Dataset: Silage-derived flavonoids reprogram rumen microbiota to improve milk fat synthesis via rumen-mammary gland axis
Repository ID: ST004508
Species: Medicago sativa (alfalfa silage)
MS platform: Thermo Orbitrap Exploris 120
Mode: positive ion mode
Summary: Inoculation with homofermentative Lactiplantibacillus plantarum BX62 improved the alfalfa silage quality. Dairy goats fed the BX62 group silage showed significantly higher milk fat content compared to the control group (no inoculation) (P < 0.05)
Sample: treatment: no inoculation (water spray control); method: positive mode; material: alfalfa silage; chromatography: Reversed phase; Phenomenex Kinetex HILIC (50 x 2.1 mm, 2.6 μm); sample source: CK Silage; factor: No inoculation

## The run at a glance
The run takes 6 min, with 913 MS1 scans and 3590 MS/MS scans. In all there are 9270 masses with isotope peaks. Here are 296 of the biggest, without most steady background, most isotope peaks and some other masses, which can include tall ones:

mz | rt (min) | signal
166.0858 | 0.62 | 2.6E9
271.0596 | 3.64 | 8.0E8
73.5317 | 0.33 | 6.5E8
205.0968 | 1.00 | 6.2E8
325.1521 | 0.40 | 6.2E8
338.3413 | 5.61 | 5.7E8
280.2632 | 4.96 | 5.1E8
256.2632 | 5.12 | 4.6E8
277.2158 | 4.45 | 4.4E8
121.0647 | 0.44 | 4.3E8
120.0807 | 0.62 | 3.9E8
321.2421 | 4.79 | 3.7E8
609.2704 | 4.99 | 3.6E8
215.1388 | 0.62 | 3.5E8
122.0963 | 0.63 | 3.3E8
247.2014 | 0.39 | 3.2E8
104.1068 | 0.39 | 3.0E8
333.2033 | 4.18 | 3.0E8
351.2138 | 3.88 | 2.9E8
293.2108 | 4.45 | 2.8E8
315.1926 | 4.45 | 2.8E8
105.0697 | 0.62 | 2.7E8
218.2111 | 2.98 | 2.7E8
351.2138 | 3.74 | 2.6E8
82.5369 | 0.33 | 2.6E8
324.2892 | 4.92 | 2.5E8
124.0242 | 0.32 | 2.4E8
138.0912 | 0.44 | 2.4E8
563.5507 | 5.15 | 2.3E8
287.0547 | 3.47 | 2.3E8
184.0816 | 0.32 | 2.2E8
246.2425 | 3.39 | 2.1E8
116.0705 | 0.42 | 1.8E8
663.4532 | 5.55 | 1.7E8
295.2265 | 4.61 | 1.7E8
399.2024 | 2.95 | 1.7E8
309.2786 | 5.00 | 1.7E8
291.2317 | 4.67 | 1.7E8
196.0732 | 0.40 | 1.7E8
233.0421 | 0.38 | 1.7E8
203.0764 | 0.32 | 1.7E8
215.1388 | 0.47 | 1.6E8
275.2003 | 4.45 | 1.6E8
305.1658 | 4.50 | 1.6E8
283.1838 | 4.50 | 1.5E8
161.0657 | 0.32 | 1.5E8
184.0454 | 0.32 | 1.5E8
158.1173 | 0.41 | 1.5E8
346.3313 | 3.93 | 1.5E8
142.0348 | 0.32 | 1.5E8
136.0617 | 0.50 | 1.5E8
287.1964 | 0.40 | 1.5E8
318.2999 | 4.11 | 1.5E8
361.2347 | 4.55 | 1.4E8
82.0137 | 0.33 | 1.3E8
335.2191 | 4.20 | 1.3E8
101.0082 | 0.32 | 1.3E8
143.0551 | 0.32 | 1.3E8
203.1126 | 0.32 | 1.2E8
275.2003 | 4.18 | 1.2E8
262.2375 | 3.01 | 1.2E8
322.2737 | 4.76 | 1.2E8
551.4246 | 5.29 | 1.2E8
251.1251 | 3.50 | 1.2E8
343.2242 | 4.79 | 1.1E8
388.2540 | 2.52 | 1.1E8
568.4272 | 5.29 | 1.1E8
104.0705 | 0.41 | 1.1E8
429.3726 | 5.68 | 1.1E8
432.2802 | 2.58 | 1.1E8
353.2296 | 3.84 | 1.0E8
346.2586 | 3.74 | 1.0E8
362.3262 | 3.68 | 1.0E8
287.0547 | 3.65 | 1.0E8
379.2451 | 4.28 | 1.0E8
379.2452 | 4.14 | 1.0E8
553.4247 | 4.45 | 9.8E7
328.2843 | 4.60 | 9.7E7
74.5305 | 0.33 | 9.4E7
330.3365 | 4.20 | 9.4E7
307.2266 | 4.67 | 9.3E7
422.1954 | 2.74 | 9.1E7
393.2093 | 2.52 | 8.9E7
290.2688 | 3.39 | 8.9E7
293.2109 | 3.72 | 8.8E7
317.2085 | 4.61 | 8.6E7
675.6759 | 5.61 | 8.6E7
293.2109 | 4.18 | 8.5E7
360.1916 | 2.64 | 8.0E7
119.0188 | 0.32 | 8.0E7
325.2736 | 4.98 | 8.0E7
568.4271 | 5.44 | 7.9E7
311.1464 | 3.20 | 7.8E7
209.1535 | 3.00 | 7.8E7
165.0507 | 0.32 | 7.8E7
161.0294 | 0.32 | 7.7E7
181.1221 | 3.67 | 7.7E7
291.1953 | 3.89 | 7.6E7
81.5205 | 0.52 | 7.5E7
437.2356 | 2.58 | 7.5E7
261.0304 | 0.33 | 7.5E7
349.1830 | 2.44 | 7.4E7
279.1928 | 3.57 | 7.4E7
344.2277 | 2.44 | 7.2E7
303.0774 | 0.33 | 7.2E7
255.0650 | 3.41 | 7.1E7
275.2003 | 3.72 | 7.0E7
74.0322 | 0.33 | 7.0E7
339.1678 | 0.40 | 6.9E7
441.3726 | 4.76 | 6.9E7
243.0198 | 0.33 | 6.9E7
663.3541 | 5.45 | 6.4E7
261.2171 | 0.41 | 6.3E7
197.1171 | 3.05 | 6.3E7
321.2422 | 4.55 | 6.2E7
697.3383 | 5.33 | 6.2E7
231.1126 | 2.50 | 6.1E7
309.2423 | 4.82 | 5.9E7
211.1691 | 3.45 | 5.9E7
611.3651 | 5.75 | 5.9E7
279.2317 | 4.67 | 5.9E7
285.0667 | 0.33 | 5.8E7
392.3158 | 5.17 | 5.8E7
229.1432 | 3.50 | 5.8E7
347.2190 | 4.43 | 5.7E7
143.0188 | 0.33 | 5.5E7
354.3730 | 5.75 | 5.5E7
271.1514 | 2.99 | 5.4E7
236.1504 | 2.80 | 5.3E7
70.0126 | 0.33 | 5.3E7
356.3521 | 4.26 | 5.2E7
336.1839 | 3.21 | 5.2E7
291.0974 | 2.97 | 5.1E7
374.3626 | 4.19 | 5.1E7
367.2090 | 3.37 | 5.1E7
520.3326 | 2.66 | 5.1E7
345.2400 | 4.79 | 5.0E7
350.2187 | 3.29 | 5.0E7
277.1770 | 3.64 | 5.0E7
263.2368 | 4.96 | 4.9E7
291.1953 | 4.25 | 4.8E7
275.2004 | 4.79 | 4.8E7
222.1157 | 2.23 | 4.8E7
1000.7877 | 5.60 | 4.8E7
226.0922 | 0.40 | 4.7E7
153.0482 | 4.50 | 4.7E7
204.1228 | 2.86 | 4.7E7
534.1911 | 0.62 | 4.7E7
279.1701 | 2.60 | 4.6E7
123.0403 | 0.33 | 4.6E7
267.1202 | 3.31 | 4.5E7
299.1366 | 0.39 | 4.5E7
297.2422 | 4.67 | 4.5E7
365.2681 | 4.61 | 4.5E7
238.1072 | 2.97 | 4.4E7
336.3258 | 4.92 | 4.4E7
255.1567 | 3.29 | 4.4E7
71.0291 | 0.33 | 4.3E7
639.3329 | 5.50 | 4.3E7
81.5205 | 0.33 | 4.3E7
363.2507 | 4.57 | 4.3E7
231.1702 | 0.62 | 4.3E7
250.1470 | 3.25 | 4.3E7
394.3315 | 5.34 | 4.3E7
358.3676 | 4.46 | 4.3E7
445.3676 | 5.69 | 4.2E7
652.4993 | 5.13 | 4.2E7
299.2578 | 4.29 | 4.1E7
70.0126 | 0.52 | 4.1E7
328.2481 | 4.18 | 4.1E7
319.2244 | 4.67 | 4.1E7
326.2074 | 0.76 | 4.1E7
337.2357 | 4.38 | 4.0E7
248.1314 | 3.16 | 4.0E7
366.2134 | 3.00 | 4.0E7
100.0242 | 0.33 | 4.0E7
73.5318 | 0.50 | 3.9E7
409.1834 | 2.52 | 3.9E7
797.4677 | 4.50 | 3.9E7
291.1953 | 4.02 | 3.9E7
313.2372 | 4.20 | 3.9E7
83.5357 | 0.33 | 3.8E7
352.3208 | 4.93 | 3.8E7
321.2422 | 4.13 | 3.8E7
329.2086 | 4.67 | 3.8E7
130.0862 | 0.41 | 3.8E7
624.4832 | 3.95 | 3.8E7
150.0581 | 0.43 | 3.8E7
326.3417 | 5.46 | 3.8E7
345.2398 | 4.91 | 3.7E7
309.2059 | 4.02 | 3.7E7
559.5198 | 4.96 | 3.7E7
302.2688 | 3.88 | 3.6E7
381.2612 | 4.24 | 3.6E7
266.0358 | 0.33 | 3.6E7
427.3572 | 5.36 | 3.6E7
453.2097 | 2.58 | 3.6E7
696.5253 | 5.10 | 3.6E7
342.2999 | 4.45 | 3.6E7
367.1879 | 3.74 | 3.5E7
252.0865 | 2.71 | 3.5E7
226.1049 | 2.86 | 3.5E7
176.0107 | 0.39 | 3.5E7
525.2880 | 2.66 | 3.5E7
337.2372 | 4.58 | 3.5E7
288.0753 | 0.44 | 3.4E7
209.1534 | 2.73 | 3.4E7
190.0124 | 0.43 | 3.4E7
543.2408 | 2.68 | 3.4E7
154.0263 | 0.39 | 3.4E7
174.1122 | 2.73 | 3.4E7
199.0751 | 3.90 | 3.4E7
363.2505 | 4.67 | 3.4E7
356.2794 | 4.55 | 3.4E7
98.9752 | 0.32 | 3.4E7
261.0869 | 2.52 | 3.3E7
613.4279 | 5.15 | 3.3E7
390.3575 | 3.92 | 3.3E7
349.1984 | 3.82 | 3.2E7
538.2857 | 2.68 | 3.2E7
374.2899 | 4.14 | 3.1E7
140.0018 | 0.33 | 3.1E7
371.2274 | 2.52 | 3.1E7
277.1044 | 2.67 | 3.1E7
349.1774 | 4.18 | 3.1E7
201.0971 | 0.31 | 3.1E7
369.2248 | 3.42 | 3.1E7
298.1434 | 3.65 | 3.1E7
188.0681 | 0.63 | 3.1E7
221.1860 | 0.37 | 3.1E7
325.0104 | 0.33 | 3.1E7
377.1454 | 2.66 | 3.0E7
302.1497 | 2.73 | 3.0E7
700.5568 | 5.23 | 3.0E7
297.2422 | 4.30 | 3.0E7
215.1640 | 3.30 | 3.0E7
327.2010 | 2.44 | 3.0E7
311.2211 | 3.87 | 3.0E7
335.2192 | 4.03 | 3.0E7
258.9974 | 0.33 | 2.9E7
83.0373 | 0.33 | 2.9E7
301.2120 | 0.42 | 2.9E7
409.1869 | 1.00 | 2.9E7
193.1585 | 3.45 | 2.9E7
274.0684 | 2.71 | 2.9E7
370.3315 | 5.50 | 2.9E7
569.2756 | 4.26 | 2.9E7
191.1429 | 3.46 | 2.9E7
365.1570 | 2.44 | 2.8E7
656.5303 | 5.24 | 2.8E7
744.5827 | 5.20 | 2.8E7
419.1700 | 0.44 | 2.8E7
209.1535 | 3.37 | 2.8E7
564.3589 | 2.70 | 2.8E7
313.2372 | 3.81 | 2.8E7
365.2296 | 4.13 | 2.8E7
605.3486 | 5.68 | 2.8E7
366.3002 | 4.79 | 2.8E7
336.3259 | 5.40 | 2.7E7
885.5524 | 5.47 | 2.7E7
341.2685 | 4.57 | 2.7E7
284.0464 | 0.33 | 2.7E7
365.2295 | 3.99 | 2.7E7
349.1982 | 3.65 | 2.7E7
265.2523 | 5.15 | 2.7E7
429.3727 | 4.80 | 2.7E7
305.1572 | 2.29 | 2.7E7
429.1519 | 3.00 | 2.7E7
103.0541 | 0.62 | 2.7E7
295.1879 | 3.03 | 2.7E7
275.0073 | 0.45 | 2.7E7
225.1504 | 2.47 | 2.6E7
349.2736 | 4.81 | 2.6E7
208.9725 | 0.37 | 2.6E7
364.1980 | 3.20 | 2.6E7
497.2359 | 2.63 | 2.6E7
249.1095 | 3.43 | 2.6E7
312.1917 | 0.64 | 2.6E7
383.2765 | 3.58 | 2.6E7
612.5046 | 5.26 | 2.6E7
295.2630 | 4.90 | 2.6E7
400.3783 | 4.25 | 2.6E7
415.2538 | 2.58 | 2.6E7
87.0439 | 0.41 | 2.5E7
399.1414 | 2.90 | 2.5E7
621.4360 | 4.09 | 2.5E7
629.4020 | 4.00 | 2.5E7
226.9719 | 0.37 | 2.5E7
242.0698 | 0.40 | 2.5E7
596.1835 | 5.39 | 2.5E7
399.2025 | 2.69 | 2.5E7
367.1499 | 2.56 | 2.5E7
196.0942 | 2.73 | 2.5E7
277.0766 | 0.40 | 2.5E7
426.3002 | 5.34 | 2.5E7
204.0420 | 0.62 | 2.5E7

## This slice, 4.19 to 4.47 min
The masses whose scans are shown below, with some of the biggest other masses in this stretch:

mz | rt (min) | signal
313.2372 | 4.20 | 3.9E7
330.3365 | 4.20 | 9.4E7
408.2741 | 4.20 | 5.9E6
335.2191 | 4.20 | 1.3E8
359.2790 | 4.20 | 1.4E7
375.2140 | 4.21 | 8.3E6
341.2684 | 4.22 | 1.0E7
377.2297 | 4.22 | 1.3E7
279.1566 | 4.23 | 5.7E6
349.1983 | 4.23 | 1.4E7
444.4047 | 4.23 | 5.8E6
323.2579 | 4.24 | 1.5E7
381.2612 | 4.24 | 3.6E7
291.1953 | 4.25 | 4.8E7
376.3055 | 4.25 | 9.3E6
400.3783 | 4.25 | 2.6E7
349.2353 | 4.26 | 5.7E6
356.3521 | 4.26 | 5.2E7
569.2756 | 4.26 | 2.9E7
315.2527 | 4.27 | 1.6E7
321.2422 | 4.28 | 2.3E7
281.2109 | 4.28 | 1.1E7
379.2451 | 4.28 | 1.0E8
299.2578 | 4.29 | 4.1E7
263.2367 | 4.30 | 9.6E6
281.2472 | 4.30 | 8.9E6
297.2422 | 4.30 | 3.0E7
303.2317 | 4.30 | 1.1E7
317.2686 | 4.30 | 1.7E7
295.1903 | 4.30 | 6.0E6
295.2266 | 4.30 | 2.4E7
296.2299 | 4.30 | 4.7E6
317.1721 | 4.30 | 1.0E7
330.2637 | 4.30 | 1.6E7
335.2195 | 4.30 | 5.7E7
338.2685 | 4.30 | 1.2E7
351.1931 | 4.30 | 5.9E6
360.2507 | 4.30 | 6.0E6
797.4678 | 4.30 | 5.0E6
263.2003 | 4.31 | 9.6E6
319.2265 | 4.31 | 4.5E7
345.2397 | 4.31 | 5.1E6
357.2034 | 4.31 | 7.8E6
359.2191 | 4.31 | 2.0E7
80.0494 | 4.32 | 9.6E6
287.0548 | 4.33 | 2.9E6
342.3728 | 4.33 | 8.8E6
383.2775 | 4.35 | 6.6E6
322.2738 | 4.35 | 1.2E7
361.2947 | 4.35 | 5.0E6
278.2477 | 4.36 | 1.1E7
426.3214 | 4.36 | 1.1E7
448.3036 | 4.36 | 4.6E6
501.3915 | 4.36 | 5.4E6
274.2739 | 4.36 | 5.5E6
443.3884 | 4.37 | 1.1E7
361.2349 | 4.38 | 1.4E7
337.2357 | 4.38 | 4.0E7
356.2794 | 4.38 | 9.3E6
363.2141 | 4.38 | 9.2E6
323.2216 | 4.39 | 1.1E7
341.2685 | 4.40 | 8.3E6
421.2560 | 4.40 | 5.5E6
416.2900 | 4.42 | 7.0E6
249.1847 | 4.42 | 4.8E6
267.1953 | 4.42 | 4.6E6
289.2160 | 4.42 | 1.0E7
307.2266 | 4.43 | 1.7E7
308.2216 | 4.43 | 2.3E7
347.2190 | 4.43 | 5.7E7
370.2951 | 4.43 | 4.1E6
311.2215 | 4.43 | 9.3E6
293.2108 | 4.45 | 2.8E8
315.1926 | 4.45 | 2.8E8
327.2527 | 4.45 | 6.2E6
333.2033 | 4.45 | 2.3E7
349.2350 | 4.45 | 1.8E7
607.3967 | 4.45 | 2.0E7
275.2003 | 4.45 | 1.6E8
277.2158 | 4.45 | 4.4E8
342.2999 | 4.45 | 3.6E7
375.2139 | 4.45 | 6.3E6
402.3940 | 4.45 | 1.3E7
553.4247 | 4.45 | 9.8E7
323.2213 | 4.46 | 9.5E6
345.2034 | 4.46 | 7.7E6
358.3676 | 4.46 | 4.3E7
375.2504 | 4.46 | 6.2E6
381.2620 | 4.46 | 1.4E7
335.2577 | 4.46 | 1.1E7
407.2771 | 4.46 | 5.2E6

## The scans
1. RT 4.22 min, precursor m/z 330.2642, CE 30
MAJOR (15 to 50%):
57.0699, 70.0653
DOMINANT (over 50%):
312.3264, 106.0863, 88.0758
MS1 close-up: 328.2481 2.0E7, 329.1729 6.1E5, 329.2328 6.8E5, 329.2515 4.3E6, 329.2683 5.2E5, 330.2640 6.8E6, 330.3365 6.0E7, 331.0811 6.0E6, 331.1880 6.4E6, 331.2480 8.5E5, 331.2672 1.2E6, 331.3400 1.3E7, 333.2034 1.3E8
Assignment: Tentative composition C18H36NO4+. This scan alone may not settle the call. Estimated probability 0.69. The spectrum may be mixed.
Peaks:
m/z 57.0699 C4H9+

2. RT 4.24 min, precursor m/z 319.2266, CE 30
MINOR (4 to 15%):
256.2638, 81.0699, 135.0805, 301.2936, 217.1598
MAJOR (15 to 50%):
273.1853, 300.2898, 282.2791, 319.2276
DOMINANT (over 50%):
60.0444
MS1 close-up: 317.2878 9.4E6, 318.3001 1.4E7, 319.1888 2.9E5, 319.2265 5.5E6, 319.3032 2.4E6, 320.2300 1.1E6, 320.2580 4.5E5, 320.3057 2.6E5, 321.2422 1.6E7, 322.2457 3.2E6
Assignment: Tentative composition C20H31O3+.

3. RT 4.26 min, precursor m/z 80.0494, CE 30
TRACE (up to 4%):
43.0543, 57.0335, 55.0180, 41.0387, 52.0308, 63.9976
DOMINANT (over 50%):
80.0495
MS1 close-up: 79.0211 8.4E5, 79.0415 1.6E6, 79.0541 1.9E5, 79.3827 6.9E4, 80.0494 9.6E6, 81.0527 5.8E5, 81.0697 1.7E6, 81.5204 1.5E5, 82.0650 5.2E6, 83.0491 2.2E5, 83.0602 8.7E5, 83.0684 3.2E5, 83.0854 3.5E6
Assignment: Tentative composition C5H6N+.

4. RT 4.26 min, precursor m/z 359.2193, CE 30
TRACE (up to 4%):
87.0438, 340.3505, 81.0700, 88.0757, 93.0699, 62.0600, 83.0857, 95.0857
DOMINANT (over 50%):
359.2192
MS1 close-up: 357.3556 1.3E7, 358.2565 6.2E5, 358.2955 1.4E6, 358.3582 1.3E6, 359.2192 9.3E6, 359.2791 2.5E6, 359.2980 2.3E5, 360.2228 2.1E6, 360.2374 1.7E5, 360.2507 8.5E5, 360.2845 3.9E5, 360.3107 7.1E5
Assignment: Tentative composition C20H32NaO4+. This scan alone may not settle the call. Estimated probability 0.74.
Peaks:
m/z 81.0700 C6H9+
m/z 83.0857 C6H11+
m/z 87.0438 C4H7O2+
m/z 93.0699 C7H9+
m/z 95.0857 C7H11+
m/z 359.2192 C20H32NaO4+ (precursor)

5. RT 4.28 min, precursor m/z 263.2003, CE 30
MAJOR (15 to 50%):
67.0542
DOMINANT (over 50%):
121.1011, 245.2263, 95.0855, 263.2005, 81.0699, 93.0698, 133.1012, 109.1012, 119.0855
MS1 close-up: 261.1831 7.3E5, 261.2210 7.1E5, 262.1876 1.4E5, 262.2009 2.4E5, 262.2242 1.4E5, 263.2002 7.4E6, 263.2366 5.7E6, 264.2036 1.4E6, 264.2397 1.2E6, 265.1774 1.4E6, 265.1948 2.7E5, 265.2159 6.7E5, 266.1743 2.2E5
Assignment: The ion is C17H27O2+. Estimated probability 1.00. Likely class: Fatty Acyls.
Peaks:
m/z 67.0542 C5H7+
m/z 81.0699 C6H9+
m/z 93.0698 C7H9+
m/z 95.0855 C7H11+
m/z 109.1012 C8H13+
m/z 119.0855 C9H11+
m/z 121.1011 C9H13+
m/z 133.1012 C10H13+
m/z 263.2005 C17H27O2+ (precursor)

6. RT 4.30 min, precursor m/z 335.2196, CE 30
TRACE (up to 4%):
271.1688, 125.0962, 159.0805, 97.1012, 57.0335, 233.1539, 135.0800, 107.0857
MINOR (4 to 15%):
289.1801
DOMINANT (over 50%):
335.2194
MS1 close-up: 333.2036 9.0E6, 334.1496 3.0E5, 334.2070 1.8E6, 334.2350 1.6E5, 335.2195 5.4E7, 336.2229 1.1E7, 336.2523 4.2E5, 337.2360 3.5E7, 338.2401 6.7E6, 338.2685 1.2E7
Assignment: Comes out with scan 1, and the two masses fit one molecule, C18H32O4, as [M+NH4]+ there and [M+Na]+ here. The ion is then C18H32NaO4+.
Peaks:
m/z 57.0335 C3H5O+
m/z 97.1012 C7H13+
m/z 107.0857 C8H11+
m/z 125.0962 C8H13O+
m/z 135.0800 C9H11O+
m/z 159.0805 C11H11O+
m/z 233.1539 C15H21O2+
m/z 335.2194 C18H32NaO4+ (precursor)

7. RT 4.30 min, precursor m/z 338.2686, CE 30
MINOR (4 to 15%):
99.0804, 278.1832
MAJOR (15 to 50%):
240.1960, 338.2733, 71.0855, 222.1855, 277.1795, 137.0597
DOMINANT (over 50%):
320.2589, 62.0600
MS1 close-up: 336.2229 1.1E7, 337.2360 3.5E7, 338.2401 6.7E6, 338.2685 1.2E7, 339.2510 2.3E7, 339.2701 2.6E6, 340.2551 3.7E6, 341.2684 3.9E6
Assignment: Likely the lipid NAE 18:3;O (C20H35NO3, [M+H]+). Estimated probability 0.80.
Peaks:
m/z 62.0600 C2H8NO+
m/z 71.0855 C5H11+
m/z 99.0804 C6H11O+
m/z 137.0597 C8H9O2+
m/z 222.1855 C14H24NO+
m/z 240.1960 C14H26NO2+
m/z 320.2589 C20H34NO2+

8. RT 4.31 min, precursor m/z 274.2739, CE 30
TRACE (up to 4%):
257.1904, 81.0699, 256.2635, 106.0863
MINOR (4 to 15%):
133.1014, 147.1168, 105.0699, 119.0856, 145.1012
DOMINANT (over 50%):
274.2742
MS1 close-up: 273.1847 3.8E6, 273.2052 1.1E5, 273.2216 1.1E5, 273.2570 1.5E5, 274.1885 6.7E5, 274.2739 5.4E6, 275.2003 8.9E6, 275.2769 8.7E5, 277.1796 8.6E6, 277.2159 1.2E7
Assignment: The ion is C16H36NO2+.

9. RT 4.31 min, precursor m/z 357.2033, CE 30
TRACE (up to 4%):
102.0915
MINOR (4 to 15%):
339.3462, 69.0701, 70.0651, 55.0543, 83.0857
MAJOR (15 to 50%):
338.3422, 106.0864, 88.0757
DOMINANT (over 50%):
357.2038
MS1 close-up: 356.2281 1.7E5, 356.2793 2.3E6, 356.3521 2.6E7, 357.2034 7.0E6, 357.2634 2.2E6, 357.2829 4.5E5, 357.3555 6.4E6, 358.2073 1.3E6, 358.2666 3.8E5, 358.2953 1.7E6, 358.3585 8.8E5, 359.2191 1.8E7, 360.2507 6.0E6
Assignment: Fragments with one fitting formula: 106.0864 C4H12NO2+, 102.0915 C5H12NO+, 88.0757 C4H10NO+, 83.0857 C6H11+, 70.0651 C4H8N+, 69.0701 C5H9+, 55.0543 C4H7+. Commonly read as 70.0651 (proline immonium), though other structures fit. The spectrum may be mixed.

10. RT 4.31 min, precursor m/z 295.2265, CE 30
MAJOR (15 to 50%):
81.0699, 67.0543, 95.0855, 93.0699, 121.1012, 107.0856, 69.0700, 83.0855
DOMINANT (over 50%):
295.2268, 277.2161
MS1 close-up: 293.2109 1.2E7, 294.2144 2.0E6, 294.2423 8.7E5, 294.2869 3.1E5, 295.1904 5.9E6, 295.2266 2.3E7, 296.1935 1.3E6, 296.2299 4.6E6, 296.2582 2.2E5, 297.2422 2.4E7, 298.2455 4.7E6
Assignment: The ion is C18H31O3+. Estimated probability 1.00.
Peaks:
m/z 67.0543 C5H7+
m/z 69.0700 C5H9+
m/z 81.0699 C6H9+
m/z 83.0855 C6H11+
m/z 93.0699 C7H9+
m/z 95.0855 C7H11+
m/z 107.0856 C8H11+
m/z 121.1012 C9H13+
m/z 277.2161 C18H29O2+
m/z 295.2268 C18H31O3+ (precursor)

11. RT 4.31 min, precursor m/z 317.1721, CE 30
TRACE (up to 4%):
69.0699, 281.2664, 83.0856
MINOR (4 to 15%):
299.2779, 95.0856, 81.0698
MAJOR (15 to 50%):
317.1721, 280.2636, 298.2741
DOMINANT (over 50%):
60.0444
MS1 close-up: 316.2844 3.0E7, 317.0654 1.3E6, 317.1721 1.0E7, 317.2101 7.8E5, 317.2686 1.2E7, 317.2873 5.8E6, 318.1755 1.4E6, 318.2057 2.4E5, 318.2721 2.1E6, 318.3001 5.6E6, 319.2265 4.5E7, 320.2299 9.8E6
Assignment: The ion is C17H26NaO4+. Another ion of the same compound would help confirm this. The spectrum may be mixed.

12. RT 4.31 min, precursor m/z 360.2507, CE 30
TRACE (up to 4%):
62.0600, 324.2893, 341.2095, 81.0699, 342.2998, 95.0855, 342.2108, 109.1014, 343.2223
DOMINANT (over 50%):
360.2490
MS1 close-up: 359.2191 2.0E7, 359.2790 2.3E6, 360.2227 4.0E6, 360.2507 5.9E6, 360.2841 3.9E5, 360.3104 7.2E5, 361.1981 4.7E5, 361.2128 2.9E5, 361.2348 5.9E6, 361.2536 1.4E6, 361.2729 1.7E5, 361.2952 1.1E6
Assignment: Elutes with scan 7, and the two masses fit one molecule, C20H35NO3, as [M+H]+ there and [M+Na]+ here. That would make the ion C20H35NNaO3+.

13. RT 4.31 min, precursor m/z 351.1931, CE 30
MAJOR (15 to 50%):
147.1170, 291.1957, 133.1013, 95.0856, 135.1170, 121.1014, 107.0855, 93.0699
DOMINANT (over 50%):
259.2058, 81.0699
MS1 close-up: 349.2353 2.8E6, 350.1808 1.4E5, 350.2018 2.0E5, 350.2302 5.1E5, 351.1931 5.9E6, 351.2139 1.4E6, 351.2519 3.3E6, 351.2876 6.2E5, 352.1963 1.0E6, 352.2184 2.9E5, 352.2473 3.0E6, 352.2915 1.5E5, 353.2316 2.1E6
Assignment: Appears at about the same time as scan 1, and the two masses fit one molecule, C18H32O4, as [M+NH4]+ there and [M+K]+ here. The ion is then C18H32KO4+.
Peaks:
m/z 81.0699 C6H9+
m/z 93.0699 C7H9+
m/z 95.0856 C7H11+
m/z 107.0855 C8H11+
m/z 121.1014 C9H13+
m/z 133.1013 C10H13+
m/z 135.1170 C10H15+
m/z 147.1170 C11H15+
m/z 259.2058 C18H27O+

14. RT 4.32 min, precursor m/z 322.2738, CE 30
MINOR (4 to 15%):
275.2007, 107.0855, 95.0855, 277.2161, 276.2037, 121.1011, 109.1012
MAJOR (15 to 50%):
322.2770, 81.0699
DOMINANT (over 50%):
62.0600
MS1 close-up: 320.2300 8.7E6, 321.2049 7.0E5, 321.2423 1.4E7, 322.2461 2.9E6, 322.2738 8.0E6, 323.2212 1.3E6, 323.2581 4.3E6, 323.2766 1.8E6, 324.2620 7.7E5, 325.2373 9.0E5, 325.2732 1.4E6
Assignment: The ion is C20H36NO2+. Estimated probability 1.00. Likely class: Organonitrogen compounds.
Peaks:
m/z 62.0600 C2H8NO+
m/z 81.0699 C6H9+
m/z 95.0855 C7H11+
m/z 107.0855 C8H11+
m/z 109.1012 C8H13+
m/z 121.1011 C9H13+
m/z 277.2161 C18H29O2+
m/z 322.2770 C20H36NO2+ (precursor)

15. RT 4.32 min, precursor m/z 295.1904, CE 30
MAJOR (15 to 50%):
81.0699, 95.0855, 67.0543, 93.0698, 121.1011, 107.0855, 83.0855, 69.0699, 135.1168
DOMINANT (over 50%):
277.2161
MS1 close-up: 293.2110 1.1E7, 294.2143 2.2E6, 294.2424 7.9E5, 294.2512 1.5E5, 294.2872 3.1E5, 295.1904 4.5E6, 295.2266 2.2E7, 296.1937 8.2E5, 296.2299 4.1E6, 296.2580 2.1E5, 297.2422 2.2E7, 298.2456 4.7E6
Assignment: The ion is C17H27O4+. Another ion of the same compound would help confirm this. Estimated probability 0.97. The spectrum may be mixed.
Peaks:
m/z 67.0543 C5H7+
m/z 69.0699 C5H9+
m/z 81.0699 C6H9+
m/z 83.0855 C6H11+
m/z 93.0698 C7H9+
m/z 95.0855 C7H11+
m/z 107.0855 C8H11+
m/z 121.1011 C9H13+
m/z 135.1168 C10H15+

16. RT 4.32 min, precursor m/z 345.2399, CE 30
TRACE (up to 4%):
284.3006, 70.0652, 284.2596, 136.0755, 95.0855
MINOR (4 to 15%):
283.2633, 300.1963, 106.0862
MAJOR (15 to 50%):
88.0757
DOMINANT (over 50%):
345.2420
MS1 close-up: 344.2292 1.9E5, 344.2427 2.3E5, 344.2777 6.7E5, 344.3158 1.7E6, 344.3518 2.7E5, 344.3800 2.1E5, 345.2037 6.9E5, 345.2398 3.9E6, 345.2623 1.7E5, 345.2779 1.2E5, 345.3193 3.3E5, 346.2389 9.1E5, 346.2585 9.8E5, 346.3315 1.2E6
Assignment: Fragments with one fitting formula: 136.0755 C8H10NO+, 106.0862 C4H12NO2+, 95.0855 C7H11+, 88.0757 C4H10NO+, 70.0652 C4H8N+.

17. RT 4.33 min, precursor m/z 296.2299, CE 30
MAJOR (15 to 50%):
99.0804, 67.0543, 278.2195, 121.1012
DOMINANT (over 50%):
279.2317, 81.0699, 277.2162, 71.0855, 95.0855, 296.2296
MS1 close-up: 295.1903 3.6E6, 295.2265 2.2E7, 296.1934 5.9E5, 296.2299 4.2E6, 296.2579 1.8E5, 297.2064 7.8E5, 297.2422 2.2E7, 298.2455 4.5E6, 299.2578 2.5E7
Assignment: The ion is C18H31O3+. The selected precursor is its M+1 isotope peak. Estimated probability 0.98.

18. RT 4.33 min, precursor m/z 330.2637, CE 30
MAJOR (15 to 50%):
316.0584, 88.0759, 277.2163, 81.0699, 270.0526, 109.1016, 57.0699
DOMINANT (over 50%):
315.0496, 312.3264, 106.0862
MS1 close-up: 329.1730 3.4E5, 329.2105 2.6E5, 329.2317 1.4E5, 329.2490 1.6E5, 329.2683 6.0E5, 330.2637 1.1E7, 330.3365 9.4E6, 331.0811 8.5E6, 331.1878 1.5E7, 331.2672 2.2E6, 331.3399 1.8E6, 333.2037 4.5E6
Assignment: Tentative composition C18H36NO4+. Estimated probability 0.70.
Peaks:
m/z 57.0699 C4H9+
m/z 81.0699 C6H9+
m/z 109.1016 C8H13+
m/z 277.2163 C18H29O2+

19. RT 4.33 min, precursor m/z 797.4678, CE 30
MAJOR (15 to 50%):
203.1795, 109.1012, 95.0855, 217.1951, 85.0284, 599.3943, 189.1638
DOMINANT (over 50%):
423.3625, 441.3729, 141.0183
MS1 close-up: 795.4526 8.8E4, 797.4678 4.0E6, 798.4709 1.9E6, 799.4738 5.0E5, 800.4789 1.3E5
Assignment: [M+H]+ of C42H68O14; a weak lead is Soyasaponin III, CC1(C)CC(O)C2(C)CCC3(C)C(=CCC4C5(C)CCC(OC6OC(C(=O)O)C(O)C(O)C6OC6OC(CO)C(O)C(O)C6O)C(C)(CO)C5CCC43C)C2C1 or something close to it. Estimated probability 0.52.
Chance of each structure for C42H68O14 [M+H]+:
Soyasaponin III, CC1(C)CC(O)C2(C)CCC3(C)C(=CCC4C5(C)CCC(OC6OC(C(=O)O)C(O)C(O)C6OC6OC(CO)C(O)C(O)C6O)C(C)(CO)C5CCC43C)C2C1 (0.29)
something else (0.71)
Peaks:
m/z 85.0284 C4H5O2+
m/z 95.0855 C7H11+
m/z 109.1012 C8H13+
m/z 141.0183 C6H5O4+
m/z 189.1638 C14H21+
m/z 203.1795 C15H23+
m/z 217.1951 C16H25+
m/z 423.3625 C30H47O+
m/z 441.3729 C30H49O2+
m/z 599.3943 C36H55O7+

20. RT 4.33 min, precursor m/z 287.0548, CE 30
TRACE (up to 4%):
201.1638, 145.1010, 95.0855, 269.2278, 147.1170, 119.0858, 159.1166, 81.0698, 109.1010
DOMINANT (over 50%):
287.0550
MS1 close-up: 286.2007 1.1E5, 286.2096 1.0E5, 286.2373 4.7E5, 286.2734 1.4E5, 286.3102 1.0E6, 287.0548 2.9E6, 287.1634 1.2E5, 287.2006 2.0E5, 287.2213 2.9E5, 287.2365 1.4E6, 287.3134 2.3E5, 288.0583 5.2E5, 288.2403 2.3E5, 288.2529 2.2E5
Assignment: Fragments with one fitting formula: 119.0858 C9H11+, 81.0698 C6H9+. The spectrum may be mixed.

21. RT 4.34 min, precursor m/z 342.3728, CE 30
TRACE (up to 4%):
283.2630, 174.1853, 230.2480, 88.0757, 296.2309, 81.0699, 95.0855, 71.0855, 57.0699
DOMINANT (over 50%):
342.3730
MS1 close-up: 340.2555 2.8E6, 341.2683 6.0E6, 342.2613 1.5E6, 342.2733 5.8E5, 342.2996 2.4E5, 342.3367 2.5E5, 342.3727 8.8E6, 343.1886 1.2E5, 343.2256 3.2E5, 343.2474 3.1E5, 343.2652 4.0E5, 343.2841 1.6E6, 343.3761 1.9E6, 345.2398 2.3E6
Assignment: Fragments with one fitting formula: 174.1853 C10H24NO+, 95.0855 C7H11+, 88.0757 C4H10NO+, 81.0699 C6H9+, 71.0855 C5H11+, 57.0699 C4H9+.

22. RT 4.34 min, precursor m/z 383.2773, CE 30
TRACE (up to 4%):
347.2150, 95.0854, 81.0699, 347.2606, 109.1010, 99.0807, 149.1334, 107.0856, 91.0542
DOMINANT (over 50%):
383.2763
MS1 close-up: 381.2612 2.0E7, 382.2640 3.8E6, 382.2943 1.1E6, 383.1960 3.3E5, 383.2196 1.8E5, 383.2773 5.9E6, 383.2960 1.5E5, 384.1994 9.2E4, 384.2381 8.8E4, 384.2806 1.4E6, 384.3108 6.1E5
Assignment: Ion C20H40NaO5+, likely [M+Na]+ of C20H40O5; structure open. Another ion of the same compound would help confirm this. Estimated probability 0.88.
Peaks:
m/z 81.0699 C6H9+
m/z 91.0542 C7H7+
m/z 95.0854 C7H11+
m/z 99.0807 C6H11O+
m/z 107.0856 C8H11+
m/z 109.1010 C8H13+
m/z 149.1334 C11H17+
m/z 383.2763 C20H40NaO5+ (precursor)

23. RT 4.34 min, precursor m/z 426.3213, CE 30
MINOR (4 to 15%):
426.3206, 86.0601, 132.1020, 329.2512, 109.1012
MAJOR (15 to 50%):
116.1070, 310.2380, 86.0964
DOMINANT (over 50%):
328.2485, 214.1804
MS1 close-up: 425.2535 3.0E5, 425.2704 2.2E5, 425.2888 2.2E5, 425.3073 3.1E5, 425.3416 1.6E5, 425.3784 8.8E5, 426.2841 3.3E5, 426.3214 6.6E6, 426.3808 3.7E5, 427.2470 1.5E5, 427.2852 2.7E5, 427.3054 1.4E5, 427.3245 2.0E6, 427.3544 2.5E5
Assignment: Tentative composition C24H44NO5+. Estimated probability 0.70.
Peaks:
m/z 86.0601 C4H8NO+
m/z 86.0964 C5H12N+
m/z 109.1012 C8H13+
m/z 116.1070 C6H14NO+
m/z 132.1020 C6H14NO2+
m/z 214.1804 C12H24NO2+
m/z 310.2380 C18H32NO3+
m/z 328.2485 C18H34NO4+
m/z 426.3206 C24H44NO5+ (precursor)

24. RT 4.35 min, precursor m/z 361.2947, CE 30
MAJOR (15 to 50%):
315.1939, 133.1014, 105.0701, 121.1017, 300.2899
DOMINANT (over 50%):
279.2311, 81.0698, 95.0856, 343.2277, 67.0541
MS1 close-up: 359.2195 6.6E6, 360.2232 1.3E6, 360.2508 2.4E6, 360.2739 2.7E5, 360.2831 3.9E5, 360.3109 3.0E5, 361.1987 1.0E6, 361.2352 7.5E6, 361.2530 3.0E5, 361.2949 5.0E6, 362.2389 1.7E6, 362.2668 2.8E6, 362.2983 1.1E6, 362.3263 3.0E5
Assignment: Appears at about the same time as scan 22, and the two masses fit one molecule, C20H40O5, as [M+Na]+ there and [M+H]+ here. The ion is then C20H41O5+.
Peaks:
m/z 67.0541 C5H7+
m/z 81.0698 C6H9+
m/z 95.0856 C7H11+
m/z 105.0701 C8H9+
m/z 121.1017 C9H13+
m/z 133.1014 C10H13+
m/z 279.2311 C18H31O2+

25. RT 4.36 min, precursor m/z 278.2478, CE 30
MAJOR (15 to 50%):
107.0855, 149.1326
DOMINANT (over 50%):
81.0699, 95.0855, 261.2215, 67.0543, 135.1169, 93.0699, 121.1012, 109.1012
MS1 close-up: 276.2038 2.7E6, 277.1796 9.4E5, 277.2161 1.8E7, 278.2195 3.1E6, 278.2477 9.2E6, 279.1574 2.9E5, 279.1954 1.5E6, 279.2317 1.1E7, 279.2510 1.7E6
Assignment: The ion is C18H32NO+. Estimated probability 0.98.
Peaks:
m/z 67.0543 C5H7+
m/z 81.0699 C6H9+
m/z 93.0699 C7H9+
m/z 95.0855 C7H11+
m/z 107.0855 C8H11+
m/z 109.1012 C8H13+
m/z 121.1012 C9H13+
m/z 135.1169 C10H15+
m/z 149.1326 C11H17+
m/z 261.2215 C18H29O+

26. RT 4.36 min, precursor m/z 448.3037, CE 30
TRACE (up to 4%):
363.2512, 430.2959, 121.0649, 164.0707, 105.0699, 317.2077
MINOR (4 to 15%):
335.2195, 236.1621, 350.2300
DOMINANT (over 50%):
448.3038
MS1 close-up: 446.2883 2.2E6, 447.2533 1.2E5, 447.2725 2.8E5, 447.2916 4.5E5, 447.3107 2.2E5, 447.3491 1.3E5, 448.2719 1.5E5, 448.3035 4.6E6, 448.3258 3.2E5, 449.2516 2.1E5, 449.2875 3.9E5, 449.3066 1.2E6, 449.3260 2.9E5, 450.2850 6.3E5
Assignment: Fragments with one fitting formula: 121.0649 C8H9O+, 105.0699 C8H9+.

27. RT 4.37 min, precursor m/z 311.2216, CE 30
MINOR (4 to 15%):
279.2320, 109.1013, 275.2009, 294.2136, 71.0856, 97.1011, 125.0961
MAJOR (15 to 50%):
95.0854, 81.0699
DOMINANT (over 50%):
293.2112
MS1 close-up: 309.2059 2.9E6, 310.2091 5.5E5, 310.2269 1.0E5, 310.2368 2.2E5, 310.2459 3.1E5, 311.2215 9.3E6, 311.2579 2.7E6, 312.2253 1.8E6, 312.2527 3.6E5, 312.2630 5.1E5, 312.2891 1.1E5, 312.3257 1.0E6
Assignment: Level 3: related to FA 18:2;O, with +O -H2 (+13.9793 Da). Ion C18H31O4+, neutral C18H30O4. The formula is firmer than the structure.
Peaks:
m/z 81.0699 C6H9+
m/z 95.0854 C7H11+
m/z 97.1011 C7H13+
m/z 109.1013 C8H13+
m/z 275.2009 C18H27O2+
m/z 293.2112 C18H29O3+

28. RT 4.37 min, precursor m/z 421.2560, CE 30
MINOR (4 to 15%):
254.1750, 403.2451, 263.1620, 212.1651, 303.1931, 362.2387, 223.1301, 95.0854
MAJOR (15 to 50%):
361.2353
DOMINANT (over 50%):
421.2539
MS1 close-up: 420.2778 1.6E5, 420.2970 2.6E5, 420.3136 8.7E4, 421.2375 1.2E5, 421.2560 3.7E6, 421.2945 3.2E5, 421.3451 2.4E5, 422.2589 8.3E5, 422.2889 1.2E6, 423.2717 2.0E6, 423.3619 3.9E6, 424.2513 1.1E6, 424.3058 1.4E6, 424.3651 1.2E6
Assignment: Ion C22H38NaO6+, likely [M+Na]+ of C22H38O6; structure open. Estimated probability 0.92.
Peaks:
m/z 95.0854 C7H11+
m/z 223.1301 C11H20NaO3+
m/z 263.1620 C14H24NaO3+
m/z 303.1931 C17H28NaO3+
m/z 361.2353 C20H34NaO4+
m/z 403.2451 C22H36NaO5+
m/z 421.2539 C22H38NaO6+ (precursor)

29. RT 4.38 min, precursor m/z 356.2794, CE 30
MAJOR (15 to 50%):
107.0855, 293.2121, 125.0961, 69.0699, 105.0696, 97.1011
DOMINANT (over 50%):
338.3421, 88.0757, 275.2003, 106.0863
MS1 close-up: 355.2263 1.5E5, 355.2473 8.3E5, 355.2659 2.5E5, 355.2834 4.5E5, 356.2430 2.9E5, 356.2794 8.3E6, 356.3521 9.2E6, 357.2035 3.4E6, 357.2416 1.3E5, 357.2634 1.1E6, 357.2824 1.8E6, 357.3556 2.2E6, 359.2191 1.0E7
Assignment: Tentative composition C20H38NO4+. Estimated probability 0.76. The spectrum may be mixed.
Peaks:
m/z 69.0699 C5H9+
m/z 97.1011 C7H13+
m/z 105.0696 C8H9+
m/z 107.0855 C8H11+
m/z 125.0961 C8H13O+
m/z 275.2003 C18H27O2+
m/z 293.2121 C18H29O3+

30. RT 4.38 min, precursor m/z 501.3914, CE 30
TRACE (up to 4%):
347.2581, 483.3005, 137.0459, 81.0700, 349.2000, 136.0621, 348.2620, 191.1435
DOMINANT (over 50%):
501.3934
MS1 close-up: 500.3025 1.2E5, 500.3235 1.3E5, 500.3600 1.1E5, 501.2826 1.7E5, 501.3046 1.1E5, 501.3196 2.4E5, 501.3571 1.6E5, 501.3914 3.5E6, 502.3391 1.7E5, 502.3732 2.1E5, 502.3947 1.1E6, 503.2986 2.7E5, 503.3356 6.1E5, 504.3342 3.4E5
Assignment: Fragments with one fitting formula: 137.0459 C5H5N4O+, 136.0621 C5H6N5+, 81.0700 C6H9+. Commonly read as 136.0621 (protonated adenine), though other structures fit.

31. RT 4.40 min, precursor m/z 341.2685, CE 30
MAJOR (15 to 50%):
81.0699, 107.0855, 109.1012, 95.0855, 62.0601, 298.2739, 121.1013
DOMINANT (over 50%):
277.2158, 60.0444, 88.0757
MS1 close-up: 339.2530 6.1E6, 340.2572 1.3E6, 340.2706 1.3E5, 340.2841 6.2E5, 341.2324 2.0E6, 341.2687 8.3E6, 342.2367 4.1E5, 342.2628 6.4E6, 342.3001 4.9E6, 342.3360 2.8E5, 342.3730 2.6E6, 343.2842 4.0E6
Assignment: Ion C20H37O4+, likely [M+H]+ of C20H36O4; structure open. Estimated probability 0.82.
Peaks:
m/z 81.0699 C6H9+
m/z 95.0855 C7H11+
m/z 107.0855 C8H11+
m/z 109.1012 C8H13+
m/z 121.1013 C9H13+
m/z 277.2158 C18H29O2+

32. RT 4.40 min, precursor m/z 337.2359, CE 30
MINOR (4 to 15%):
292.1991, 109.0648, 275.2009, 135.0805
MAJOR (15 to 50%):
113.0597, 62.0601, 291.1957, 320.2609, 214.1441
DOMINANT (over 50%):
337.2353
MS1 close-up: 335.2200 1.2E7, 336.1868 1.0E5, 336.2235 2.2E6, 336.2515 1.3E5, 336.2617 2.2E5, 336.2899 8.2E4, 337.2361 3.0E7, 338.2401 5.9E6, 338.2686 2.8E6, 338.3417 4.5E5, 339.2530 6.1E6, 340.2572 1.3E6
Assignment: The ion is C20H33O4+. This scan alone may not settle the call. Estimated probability 0.97.
Peaks:
m/z 109.0648 C7H9O+
m/z 113.0597 C6H9O2+
m/z 135.0805 C9H11O+
m/z 275.2009 C18H27O2+
m/z 291.1957 C18H27O3+
m/z 337.2353 C20H33O4+ (precursor)

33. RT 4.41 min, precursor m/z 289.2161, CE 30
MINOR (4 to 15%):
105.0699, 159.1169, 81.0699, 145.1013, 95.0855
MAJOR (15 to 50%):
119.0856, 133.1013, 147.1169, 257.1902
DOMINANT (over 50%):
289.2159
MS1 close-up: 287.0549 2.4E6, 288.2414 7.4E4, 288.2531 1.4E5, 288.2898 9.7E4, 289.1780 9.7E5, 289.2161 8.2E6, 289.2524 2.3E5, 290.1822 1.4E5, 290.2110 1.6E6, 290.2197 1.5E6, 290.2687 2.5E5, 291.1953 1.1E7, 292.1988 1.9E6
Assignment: The ion is C19H29O2+. Estimated probability 1.00.
Peaks:
m/z 81.0699 C6H9+
m/z 95.0855 C7H11+
m/z 105.0699 C8H9+
m/z 119.0856 C9H11+
m/z 133.1013 C10H13+
m/z 145.1013 C11H13+
m/z 147.1169 C11H15+
m/z 159.1169 C12H15+
m/z 257.1902 C18H25O+
m/z 289.2159 C19H29O2+ (precursor)

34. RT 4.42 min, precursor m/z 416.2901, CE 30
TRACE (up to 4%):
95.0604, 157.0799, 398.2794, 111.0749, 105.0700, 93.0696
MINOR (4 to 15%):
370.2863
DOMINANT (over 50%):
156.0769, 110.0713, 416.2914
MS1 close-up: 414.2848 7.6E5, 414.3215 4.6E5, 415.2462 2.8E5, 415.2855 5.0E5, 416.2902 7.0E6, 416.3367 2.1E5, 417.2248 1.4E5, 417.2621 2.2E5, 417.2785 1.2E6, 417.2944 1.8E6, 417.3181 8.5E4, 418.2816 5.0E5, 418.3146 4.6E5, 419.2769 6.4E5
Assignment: Ion C24H38N3O3+, likely [M+H]+ of C24H37N3O3; structure open. Estimated probability 0.99. Likely class: Carboxylic acids and derivatives.
Peaks:
m/z 110.0713 C5H8N3+
m/z 156.0769 C6H10N3O2+
m/z 370.2863 C23H36N3O+
m/z 416.2914 C24H38N3O3+ (precursor)

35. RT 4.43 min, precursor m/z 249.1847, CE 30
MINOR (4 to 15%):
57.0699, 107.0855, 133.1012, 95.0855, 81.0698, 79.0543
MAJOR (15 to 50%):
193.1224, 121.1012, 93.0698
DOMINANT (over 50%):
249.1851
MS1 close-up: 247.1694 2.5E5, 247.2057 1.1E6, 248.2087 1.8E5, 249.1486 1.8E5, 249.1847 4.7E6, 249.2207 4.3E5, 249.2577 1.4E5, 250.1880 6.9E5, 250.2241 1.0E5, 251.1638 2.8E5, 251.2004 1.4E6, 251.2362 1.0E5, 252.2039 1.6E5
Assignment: Ion C16H25O2+, likely [M+H]+ of C16H24O2; structure open. Estimated probability 0.89.
Peaks:
m/z 57.0699 C4H9+
m/z 79.0543 C6H7+
m/z 81.0698 C6H9+
m/z 93.0698 C7H9+
m/z 95.0855 C7H11+
m/z 107.0855 C8H11+
m/z 121.1012 C9H13+
m/z 133.1012 C10H13+
m/z 193.1224 C12H17O2+
m/z 249.1851 C16H25O2+ (precursor)

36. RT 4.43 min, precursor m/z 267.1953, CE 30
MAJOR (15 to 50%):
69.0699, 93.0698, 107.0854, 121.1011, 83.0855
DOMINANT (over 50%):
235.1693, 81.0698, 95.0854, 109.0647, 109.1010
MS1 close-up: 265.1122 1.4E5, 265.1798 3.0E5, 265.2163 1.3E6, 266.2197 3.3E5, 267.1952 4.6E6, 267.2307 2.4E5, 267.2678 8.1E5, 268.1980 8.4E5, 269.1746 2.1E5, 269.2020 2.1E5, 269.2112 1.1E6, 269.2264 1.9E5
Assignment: The ion is C16H27O3+. Estimated probability 0.99.
Peaks:
m/z 69.0699 C5H9+
m/z 81.0698 C6H9+
m/z 83.0855 C6H11+
m/z 93.0698 C7H9+
m/z 95.0854 C7H11+
m/z 107.0854 C8H11+
m/z 109.0647 C7H9O+
m/z 109.1010 C8H13+
m/z 121.1011 C9H13+
m/z 235.1693 C15H23O2+

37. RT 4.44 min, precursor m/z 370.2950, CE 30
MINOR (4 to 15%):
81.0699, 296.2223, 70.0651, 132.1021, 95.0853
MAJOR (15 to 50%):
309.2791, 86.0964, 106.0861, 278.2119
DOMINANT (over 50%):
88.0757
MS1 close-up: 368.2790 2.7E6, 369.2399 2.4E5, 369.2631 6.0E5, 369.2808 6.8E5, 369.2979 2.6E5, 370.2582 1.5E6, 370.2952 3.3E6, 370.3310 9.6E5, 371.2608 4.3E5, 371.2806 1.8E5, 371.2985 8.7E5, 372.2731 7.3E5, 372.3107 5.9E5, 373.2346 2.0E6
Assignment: The ion is C21H40NO4+. Estimated probability 0.97.
Peaks:
m/z 70.0651 C4H8N+
m/z 81.0699 C6H9+
m/z 86.0964 C5H12N+
m/z 88.0757 C4H10NO+
m/z 95.0853 C7H11+
m/z 106.0861 C4H12NO2+
m/z 132.1021 C6H14NO2+
m/z 296.2223 C17H30NO3+
m/z 309.2791 C20H37O2+

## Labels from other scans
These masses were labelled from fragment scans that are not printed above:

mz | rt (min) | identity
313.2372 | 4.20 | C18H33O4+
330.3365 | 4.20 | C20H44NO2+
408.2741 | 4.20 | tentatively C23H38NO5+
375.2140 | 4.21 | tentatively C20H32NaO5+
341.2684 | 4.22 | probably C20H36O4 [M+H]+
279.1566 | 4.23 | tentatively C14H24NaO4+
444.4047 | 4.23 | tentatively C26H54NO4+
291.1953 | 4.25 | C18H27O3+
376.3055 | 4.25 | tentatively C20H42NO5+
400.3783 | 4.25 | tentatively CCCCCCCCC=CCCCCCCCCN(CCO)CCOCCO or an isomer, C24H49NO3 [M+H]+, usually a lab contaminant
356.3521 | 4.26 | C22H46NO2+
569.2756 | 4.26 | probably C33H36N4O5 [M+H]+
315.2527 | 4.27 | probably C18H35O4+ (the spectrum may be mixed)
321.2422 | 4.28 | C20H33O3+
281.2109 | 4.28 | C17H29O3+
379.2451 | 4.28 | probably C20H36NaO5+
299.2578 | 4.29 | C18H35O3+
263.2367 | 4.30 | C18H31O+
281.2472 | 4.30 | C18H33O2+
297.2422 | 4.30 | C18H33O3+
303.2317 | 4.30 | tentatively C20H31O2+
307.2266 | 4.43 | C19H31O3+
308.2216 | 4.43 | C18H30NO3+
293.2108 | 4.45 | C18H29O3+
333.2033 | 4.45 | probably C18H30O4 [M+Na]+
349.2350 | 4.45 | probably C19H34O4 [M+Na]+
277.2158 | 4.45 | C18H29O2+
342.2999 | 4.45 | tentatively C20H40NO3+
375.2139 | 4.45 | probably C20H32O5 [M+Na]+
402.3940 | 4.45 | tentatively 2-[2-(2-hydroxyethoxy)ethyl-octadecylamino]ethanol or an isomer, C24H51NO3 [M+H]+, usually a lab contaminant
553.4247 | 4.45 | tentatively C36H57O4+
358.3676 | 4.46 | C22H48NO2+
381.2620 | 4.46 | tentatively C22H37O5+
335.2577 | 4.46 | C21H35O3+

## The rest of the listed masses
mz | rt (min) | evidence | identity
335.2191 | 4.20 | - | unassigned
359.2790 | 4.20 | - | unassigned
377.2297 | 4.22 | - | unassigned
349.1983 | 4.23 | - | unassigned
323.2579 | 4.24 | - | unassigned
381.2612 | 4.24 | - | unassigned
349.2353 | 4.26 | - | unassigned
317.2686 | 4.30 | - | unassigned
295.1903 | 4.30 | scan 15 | probably C17H27O4+ (the spectrum may be mixed)
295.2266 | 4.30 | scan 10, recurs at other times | C18H31O3+ (perhaps background, or a peak's tail)
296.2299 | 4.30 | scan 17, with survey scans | probably an isotope peak of 295.2266
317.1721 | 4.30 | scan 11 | probably C17H26NaO4+ (the spectrum may be mixed)
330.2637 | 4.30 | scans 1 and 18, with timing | probably [M+NH4]+ of the molecule that gives 335.2195 (tentatively C18H32O4)
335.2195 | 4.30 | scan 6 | tentatively C18H32NaO4+, which with 330.2637 and 351.1931 fits [M+Na]+ of C18H32O4
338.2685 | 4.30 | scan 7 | likely NAE 18:3;O, C20H35NO3 [M+H]+
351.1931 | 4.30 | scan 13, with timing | probably [M+K]+ of the molecule that gives 335.2195 (tentatively C18H32O4)
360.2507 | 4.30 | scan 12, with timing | probably [M+Na]+ of the molecule that gives 338.2685 (likely NAE 18:3;O)
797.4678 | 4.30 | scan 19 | tentatively Soyasaponin III or an isomer, C42H68O14 [M+H]+
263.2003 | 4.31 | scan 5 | C17H27O2+
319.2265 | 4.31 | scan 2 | tentatively C20H31O3+
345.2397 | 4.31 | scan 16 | unassigned
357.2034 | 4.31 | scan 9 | unassigned
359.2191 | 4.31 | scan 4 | tentatively C20H32NaO4+
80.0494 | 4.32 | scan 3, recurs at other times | tentatively C5H6N+ (perhaps background, or a peak's tail)
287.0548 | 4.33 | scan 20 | unassigned
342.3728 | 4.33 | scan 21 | unassigned
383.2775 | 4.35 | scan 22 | probably C20H40O5 [M+Na]+
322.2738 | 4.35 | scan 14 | C20H36NO2+
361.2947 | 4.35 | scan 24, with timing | probably [M+H]+ of the molecule that gives 383.2775 (C20H40O5)
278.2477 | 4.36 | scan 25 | C18H32NO+
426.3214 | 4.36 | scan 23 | tentatively C24H44NO5+
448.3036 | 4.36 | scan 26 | unassigned
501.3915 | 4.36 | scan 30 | unassigned
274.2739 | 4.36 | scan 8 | probably C16H36NO2+
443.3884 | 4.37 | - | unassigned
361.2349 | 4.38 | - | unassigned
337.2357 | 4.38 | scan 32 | probably C20H33O4+
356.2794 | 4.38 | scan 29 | tentatively C20H38NO4+ (the spectrum may be mixed)
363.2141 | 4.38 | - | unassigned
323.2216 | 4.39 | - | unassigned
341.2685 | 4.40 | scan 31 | probably C20H36O4 [M+H]+
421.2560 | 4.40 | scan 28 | probably C22H38O6 [M+Na]+
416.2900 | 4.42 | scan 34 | probably C24H37N3O3 [M+H]+
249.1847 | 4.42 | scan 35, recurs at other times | probably C16H24O2 [M+H]+ (perhaps background, or a peak's tail)
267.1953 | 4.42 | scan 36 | C16H27O3+
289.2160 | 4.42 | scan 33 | C19H29O2+
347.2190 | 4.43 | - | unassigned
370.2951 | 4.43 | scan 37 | C21H40NO4+
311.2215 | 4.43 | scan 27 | C18H31O4+
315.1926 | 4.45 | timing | probably [M+Na]+ of the molecule that gives 293.2108 (C18H28O3)
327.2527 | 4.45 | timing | probably [M+H]+ of the molecule that gives 349.2350 (C19H34O4)
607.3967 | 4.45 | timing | probably [2M+Na]+ of the molecule that gives 293.2108 (C18H28O3)
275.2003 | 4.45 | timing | probably [M+H-H2O]+ of the molecule that gives 293.2108 (C18H28O3)
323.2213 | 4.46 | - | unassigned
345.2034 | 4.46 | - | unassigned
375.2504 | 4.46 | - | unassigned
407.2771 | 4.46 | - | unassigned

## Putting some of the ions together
- At 4.30 min, 2 masses probably come from one molecule, likely NAE 18:3;O (C20H35NO3): 338.2685 [M+H]+ and 360.2507 [M+Na]+.
- At 4.30 min, 3 masses probably come from one molecule, C18H32O4: 335.2195 [M+Na]+, 330.2637 [M+NH4]+ and 351.1931 [M+K]+.
- At 4.35 min, 2 masses probably come from one molecule, C20H40O5: 383.2775 [M+Na]+ and 361.2947 [M+H]+.
- At 4.45 min, 2 masses probably come from one molecule, C19H34O4: 349.2350 [M+Na]+ and 327.2527 [M+H]+.
- At 4.45 min, 4 masses probably come from one molecule, C18H28O3: 293.2108 [M+H]+, 315.1926 [M+Na]+, 275.2003 [M+H-H2O]+ and 607.3967 [2M+Na]+.